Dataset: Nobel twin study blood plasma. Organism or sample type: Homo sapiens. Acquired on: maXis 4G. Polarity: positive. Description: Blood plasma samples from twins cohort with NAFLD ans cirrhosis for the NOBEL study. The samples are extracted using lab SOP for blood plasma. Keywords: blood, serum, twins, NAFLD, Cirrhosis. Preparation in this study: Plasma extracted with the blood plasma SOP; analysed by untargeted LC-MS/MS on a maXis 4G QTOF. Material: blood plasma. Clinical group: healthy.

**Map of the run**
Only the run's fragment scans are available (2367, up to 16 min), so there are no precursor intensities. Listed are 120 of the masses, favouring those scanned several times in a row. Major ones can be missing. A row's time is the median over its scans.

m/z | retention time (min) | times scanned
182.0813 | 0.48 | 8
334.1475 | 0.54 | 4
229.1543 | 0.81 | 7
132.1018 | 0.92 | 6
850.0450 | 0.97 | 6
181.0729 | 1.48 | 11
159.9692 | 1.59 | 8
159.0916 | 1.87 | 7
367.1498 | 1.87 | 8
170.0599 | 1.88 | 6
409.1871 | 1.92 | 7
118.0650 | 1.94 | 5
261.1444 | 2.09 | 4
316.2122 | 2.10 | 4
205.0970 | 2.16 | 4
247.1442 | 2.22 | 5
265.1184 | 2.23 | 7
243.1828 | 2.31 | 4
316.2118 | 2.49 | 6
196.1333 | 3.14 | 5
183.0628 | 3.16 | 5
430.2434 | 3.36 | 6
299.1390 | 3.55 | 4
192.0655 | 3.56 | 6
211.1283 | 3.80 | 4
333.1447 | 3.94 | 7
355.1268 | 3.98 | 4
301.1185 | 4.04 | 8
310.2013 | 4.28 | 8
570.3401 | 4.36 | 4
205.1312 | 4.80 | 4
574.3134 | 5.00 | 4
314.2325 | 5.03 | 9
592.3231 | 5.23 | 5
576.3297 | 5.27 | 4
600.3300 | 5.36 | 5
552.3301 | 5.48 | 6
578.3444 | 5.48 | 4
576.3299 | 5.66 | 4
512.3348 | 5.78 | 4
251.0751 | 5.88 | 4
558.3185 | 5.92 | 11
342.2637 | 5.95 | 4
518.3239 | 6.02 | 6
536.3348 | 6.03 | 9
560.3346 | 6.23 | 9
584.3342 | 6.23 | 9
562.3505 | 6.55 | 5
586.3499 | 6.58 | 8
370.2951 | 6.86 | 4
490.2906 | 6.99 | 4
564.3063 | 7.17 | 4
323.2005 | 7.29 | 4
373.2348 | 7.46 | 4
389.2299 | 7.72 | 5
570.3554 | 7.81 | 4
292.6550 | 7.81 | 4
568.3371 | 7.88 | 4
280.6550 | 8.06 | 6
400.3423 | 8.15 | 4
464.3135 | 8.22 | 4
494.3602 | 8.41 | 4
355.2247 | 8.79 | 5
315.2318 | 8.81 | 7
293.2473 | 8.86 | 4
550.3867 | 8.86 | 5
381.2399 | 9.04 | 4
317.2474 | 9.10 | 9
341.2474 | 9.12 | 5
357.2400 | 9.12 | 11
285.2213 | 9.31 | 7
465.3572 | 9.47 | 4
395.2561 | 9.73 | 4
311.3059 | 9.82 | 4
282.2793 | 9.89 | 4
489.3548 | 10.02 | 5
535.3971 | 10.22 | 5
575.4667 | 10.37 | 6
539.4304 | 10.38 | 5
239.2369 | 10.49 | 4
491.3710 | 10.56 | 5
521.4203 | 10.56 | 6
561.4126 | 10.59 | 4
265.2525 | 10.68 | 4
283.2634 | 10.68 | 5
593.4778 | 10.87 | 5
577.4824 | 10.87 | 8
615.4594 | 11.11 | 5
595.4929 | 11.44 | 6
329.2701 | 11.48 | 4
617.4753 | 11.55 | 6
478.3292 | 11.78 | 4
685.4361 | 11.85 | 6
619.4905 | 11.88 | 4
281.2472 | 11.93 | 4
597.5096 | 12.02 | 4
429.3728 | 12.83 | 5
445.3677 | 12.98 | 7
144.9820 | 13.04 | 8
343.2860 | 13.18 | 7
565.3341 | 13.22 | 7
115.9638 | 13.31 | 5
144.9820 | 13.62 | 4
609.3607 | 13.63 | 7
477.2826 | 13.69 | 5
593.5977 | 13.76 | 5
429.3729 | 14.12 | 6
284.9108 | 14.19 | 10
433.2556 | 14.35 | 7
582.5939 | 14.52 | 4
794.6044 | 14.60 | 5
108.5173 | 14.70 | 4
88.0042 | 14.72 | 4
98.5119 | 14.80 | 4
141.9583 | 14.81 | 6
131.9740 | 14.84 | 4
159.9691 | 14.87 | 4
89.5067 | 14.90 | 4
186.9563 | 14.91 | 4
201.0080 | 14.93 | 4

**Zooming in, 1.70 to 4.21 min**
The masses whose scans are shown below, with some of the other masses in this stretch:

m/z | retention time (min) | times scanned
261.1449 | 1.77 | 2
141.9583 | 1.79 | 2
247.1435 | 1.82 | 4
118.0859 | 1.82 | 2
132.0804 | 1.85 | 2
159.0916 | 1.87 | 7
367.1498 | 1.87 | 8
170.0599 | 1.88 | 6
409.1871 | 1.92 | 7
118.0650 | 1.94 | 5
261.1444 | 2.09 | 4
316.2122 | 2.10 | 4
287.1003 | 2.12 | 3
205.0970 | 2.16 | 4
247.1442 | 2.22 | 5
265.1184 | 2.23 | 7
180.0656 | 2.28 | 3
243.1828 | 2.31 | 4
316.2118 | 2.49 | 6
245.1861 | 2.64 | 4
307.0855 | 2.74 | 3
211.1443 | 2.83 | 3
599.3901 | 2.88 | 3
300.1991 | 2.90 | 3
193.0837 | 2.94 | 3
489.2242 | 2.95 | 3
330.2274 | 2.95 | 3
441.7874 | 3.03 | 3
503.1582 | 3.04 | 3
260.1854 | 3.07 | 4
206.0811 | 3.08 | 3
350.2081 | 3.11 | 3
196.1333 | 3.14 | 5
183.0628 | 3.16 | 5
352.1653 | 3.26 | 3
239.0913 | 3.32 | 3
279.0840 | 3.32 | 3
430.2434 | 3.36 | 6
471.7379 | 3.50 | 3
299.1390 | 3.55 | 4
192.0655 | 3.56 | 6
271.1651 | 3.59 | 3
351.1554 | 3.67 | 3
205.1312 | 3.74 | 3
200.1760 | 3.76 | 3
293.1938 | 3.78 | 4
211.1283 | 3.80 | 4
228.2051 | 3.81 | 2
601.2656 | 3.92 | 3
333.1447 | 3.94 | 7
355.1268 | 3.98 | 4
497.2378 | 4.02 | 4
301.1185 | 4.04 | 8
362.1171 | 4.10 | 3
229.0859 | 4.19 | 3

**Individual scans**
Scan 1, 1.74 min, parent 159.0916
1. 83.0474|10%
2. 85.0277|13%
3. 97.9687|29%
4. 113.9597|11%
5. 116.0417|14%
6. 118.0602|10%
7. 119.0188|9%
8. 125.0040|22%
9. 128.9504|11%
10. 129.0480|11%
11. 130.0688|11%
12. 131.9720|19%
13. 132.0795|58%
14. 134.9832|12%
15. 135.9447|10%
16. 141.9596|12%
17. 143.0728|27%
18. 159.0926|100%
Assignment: Composition C10H11N2+; not identified further. A better scan would help confirm this.

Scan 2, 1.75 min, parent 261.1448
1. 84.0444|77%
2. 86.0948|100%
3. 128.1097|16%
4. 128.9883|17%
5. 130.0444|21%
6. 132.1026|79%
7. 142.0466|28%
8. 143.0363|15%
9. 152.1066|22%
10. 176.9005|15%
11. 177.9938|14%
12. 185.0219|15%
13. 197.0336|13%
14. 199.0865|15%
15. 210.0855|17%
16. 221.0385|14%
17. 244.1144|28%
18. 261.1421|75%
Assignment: Mass differences fit C5H7NO3 to 132.1026. Low-mass fragments fit 152.1066 C9H14NO+, 84.0444 C4H6NO+. Commonly read as 84.0444 (glutamate or glutamine fragment), though other structures fit. Formula: undetermined. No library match.

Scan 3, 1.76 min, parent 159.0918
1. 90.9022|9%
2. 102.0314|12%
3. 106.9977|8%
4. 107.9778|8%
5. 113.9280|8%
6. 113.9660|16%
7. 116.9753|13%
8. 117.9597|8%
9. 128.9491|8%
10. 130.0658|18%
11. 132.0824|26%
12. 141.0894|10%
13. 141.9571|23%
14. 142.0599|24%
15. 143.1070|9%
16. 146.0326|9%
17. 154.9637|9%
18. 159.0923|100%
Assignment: Composition C10H11N2+; not identified further. A better scan would help confirm this. Much of the strong signal is not assigned to this ion.

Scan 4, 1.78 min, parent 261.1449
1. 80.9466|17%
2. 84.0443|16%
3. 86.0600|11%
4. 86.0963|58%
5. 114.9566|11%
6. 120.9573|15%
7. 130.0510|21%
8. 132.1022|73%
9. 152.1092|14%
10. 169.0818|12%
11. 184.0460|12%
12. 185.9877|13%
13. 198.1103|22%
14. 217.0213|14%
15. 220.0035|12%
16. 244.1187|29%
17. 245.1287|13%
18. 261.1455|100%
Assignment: Tentatively gamma-Glutamylleucine, CC(C)CC(NC(=O)CCC(N)C(=O)O)C(=O)O or a related isomer (C11H20N2O5, [M+H]+).

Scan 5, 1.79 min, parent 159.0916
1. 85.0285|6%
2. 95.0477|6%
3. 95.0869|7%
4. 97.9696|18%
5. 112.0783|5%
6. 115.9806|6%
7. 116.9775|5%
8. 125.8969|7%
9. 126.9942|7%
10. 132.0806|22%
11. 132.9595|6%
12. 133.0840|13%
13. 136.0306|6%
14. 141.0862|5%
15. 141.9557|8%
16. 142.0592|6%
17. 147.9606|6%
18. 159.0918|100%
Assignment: Best ion formula, uncertain: C10H11N2+.

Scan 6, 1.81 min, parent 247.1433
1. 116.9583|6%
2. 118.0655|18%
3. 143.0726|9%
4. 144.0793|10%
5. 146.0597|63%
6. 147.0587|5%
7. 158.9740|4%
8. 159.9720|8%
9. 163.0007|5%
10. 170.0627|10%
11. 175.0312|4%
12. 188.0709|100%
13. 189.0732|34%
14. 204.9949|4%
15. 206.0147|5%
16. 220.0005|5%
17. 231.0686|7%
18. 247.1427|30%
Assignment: Composition C14H19N2O2+; not identified further. A better scan would help confirm this.
Peak formulas, by exact mass: 118.0655 = C8H8N+; 146.0597 = C9H8NO+; 188.0709 = C11H10NO2+ (C3H9N lost); 247.1427 = C14H19N2O2+ precursor

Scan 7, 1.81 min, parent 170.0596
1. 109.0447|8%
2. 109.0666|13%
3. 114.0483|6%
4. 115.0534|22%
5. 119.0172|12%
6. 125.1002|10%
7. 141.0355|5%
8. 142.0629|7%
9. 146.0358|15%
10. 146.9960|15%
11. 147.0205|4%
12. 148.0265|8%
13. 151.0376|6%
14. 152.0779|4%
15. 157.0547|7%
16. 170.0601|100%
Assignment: Best ion formula, uncertain: C11H8NO+. A better scan would help confirm this.

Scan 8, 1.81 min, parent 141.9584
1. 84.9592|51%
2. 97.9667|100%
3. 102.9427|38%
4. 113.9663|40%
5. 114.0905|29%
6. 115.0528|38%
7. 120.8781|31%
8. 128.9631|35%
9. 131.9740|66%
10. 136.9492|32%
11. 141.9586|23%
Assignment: Reads as inorganic or metal-containing ion.

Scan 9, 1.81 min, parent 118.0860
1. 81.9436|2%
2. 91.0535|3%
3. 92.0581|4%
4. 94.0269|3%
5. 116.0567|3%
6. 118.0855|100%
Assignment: Best ion formula, uncertain: C5H12NO2+. A better scan would help confirm this.

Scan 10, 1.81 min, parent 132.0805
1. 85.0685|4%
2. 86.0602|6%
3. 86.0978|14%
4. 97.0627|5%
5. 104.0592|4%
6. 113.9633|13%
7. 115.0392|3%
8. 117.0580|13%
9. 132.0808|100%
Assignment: Composition C9H10N+; not identified further. A better scan would help confirm this.

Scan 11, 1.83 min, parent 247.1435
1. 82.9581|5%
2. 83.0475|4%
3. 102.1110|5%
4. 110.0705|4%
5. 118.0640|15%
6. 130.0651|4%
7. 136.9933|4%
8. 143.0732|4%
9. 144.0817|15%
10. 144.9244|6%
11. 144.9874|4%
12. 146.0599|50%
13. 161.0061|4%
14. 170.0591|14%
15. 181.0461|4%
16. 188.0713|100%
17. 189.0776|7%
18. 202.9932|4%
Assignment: [M]+ of C14H19N2O2; best candidate, uncertain: Hypaphorine, C[N+](C)(C)C(Cc1c[nH]c2ccccc12)C(=O)O.
Structure candidates, most likely first: 0.56 Hypaphorine, C[N+](C)(C)C(Cc1c[nH]c2ccccc12)C(=O)O as [M]+; 0.03 3-(1H-indol-3-yl)-2-(propan-2-ylamino)propanoic acid, CC(C)NC(Cc1c[nH]c2ccccc12)C(=O)O as [M+H]+; 0.41 not listed
Peak formulas, by exact mass: 118.0640 = C8H8N+; 146.0599 = C9H8NO+; 170.0591 = C11H8NO+; 188.0713 = C11H10NO2+ (C3H9N lost)

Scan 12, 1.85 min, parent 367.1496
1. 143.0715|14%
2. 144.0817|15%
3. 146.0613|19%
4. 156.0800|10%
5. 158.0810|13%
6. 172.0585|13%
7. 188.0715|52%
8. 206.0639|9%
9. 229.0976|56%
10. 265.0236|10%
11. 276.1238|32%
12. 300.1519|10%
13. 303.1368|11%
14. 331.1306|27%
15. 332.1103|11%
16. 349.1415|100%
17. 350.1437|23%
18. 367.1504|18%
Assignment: Composition C17H23N2O7+; not identified further. A better scan would help confirm this.

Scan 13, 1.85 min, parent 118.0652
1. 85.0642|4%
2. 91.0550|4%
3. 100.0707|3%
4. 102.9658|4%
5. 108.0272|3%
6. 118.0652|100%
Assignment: Best ion formula, uncertain: C8H8N+. May be an in-source fragment.

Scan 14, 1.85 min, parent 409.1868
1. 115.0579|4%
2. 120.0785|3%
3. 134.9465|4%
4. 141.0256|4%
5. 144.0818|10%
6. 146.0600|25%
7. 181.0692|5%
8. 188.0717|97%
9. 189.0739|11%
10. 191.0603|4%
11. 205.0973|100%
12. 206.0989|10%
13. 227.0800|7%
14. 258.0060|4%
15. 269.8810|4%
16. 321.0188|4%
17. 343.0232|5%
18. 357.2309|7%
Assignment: Composition C22H25N4O4+; not identified further. A better scan would help confirm this.
Peak formulas, by exact mass: 146.0600 = C9H8NO+; 191.0603 = C13H7N2+; 205.0973 = C11H13N2O2+

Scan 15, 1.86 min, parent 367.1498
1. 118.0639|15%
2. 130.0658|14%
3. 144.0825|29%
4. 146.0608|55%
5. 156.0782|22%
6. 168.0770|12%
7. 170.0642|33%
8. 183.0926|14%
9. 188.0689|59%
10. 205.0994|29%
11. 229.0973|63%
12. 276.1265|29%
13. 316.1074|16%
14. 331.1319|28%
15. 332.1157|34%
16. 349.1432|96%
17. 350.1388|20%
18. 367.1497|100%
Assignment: Composition C17H23N2O7+; not identified further. A better scan would help confirm this.

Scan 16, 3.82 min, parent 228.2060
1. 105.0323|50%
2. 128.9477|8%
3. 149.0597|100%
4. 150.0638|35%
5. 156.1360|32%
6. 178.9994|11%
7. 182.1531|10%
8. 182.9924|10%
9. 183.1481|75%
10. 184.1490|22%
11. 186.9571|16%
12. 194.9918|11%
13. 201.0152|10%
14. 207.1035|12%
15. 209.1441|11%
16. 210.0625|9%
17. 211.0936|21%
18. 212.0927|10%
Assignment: Mass differences fit C2H7N to 183.1481. Formula: undetermined. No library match.

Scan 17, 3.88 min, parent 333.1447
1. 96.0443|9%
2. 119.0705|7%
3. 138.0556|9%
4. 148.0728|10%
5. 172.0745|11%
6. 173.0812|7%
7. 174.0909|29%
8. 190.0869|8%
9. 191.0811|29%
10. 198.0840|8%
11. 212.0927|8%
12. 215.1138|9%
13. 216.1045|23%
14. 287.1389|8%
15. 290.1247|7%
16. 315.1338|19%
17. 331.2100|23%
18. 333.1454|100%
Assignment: Best ion formula, uncertain: C17H21N2O5+.
Peak formulas, by exact mass: 96.0443 = C5H6NO+; 119.0705 = C5H11O3+; 138.0556 = C7H8NO2+; 172.0745 = C11H10NO+; 173.0812 = C8H13O4+; 174.0909 = C11H12NO+; 190.0869 = C11H12NO2+; 191.0811 = C10H11N2O2+; 287.1389 = C16H19N2O3+ (CH2O2 lost); 315.1338 = C17H19N2O4+ (H2O lost); 333.1454 = C17H21N2O5+ precursor

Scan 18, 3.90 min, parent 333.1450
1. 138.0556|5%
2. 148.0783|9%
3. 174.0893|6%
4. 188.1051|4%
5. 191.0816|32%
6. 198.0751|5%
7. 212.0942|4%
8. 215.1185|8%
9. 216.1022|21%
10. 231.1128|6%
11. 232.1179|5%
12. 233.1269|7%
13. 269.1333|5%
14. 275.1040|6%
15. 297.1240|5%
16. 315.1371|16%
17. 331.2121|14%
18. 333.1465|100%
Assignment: Mass differences fit 2 H2O to 297.1240. Formula: undetermined. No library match.

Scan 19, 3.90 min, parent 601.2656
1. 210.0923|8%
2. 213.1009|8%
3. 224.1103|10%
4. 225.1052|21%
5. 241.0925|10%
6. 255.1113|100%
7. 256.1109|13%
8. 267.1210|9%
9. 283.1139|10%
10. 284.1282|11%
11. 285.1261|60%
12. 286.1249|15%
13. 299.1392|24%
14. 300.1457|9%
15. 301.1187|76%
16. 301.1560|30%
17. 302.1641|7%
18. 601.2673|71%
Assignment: Likely formula C33H36N4O7 ([M+H]+, ion C33H37N4O7+). Likely class: Tetrapyrroles and derivatives.
Peak formulas, by exact mass: 241.0925 = C9H13N4O4+; 256.1109 = C19H14N+; 284.1282 = C17H18NO3+; 285.1261 = C21H17O+; 299.1392 = C17H19N2O3+; 301.1187 = C16H17N2O4+; 301.1560 = C20H19N3+•; 302.1641 = C20H20N3+; 601.2673 = C33H37N4O7+ precursor

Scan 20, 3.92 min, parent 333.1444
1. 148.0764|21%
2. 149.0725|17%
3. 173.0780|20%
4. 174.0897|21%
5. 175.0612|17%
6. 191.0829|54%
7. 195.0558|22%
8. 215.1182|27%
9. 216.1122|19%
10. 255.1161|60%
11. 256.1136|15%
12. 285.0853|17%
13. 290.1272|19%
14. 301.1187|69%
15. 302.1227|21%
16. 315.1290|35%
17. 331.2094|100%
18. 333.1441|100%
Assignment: Best ion formula, uncertain: C17H21N2O5+. A better scan would help confirm this.

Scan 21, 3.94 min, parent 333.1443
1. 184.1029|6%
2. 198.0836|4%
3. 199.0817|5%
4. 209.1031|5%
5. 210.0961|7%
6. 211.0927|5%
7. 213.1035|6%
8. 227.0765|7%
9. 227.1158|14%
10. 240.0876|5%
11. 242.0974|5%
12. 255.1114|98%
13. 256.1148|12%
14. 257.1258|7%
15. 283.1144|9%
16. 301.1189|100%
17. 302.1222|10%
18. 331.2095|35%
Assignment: Best ion formula, uncertain: C17H21N2O5+. A better scan would help confirm this.

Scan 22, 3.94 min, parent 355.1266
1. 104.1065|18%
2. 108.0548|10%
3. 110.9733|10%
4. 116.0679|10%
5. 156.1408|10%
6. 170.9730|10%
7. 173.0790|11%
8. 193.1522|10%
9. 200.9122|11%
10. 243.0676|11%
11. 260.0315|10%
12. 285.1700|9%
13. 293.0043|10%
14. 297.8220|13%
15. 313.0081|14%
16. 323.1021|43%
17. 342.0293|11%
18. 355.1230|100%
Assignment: Low-mass fragments fit 104.1065 C5H14NO+. Commonly read as 104.1065 (choline), though other structures fit. Formula: undetermined. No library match.

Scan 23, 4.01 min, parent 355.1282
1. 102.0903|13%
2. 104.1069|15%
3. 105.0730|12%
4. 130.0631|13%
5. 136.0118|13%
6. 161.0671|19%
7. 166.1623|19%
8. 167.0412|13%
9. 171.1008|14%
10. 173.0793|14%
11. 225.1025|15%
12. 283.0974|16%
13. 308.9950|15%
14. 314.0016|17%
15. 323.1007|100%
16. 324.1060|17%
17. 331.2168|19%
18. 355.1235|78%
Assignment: Mass differences fit CH4O to 323.1007. Low-mass fragments fit 171.1008 C9H15O3+, 104.1069 C5H14NO+. Formula: undetermined. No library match.

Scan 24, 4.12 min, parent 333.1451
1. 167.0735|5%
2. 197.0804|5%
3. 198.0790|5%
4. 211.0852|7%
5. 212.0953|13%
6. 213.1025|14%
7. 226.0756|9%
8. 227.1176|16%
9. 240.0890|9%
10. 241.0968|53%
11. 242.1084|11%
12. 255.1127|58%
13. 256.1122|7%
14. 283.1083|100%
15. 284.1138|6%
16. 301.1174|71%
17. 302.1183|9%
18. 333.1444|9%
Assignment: Likely formula C17H20N2O5 ([M+H]+, ion C17H21N2O5+).
Peak formulas, by exact mass: 197.0804 = C10H13O4+; 213.1025 = C13H13N2O+; 227.1176 = C14H15N2O+; 241.0968 = C14H13N2O2+ (C3H8O3 lost); 255.1127 = C15H15N2O2+ (C2H6O3 lost); 301.1174 = C16H17N2O4+ (CH4O lost); 333.1444 = C17H21N2O5+ precursor

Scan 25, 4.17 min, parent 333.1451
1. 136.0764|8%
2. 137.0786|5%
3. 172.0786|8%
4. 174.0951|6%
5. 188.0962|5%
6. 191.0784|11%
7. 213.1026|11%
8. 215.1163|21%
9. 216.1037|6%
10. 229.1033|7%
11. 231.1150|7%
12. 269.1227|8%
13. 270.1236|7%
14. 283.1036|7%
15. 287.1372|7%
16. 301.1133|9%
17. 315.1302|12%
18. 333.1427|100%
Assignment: Composition C17H21N2O5+; not identified further. A better scan would help confirm this.

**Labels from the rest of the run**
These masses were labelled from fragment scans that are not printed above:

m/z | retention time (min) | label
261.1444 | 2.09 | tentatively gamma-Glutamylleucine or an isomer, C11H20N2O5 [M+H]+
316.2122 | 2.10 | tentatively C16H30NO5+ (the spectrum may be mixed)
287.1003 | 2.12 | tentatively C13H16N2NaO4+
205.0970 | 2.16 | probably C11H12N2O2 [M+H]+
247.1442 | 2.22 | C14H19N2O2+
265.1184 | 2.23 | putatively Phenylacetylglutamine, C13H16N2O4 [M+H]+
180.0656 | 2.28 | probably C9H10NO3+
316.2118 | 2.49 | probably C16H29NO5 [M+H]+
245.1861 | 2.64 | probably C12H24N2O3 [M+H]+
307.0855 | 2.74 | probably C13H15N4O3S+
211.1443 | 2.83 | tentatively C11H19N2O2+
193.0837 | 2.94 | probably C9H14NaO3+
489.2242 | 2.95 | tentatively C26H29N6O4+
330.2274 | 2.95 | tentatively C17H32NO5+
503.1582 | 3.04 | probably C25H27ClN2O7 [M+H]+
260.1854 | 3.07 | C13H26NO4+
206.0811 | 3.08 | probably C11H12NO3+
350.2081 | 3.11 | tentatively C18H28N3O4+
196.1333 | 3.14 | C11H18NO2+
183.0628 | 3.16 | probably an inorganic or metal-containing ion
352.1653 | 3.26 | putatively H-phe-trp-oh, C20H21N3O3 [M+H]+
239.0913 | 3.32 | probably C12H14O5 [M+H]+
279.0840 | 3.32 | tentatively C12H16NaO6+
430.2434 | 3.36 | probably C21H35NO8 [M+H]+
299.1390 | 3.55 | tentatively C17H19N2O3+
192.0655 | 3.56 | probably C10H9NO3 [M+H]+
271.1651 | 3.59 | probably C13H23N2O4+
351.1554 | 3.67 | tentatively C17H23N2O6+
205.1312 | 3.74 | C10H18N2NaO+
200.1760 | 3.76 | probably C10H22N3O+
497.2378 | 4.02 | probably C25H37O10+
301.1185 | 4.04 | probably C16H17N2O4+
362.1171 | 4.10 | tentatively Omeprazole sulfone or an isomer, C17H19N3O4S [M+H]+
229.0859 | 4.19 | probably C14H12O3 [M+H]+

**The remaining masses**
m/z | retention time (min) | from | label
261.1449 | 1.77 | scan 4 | tentatively gamma-Glutamylleucine or an isomer, C11H20N2O5 [M+H]+
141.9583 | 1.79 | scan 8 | probably an inorganic or metal-containing ion
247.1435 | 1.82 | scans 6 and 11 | tentatively Hypaphorine, C14H19N2O2 [M]+
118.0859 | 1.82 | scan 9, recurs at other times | tentatively C5H12NO2+ (perhaps background, or a peak's tail)
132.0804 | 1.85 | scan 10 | probably C9H10N+
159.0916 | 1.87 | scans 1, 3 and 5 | probably C10H11N2+
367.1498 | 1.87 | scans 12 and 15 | probably C17H23N2O7+
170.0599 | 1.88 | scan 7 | tentatively C11H8NO+
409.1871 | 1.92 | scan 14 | probably C22H25N4O4+
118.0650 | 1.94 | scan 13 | tentatively C8H8N+
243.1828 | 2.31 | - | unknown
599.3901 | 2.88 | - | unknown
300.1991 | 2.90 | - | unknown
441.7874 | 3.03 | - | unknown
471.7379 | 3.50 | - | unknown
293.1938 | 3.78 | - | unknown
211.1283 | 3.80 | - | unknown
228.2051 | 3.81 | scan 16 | unknown
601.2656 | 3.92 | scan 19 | probably C33H36N4O7 [M+H]+
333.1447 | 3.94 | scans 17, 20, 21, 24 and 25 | probably C17H20N2O5 [M+H]+
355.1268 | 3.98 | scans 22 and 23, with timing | probably [M+Na]+ of the molecule that gives 333.1447 (C17H20N2O5)

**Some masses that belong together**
- At 3.94 min, 2 masses probably come from one molecule, C17H20N2O5: 333.1447 [M+H]+ and 355.1268 [M+Na]+.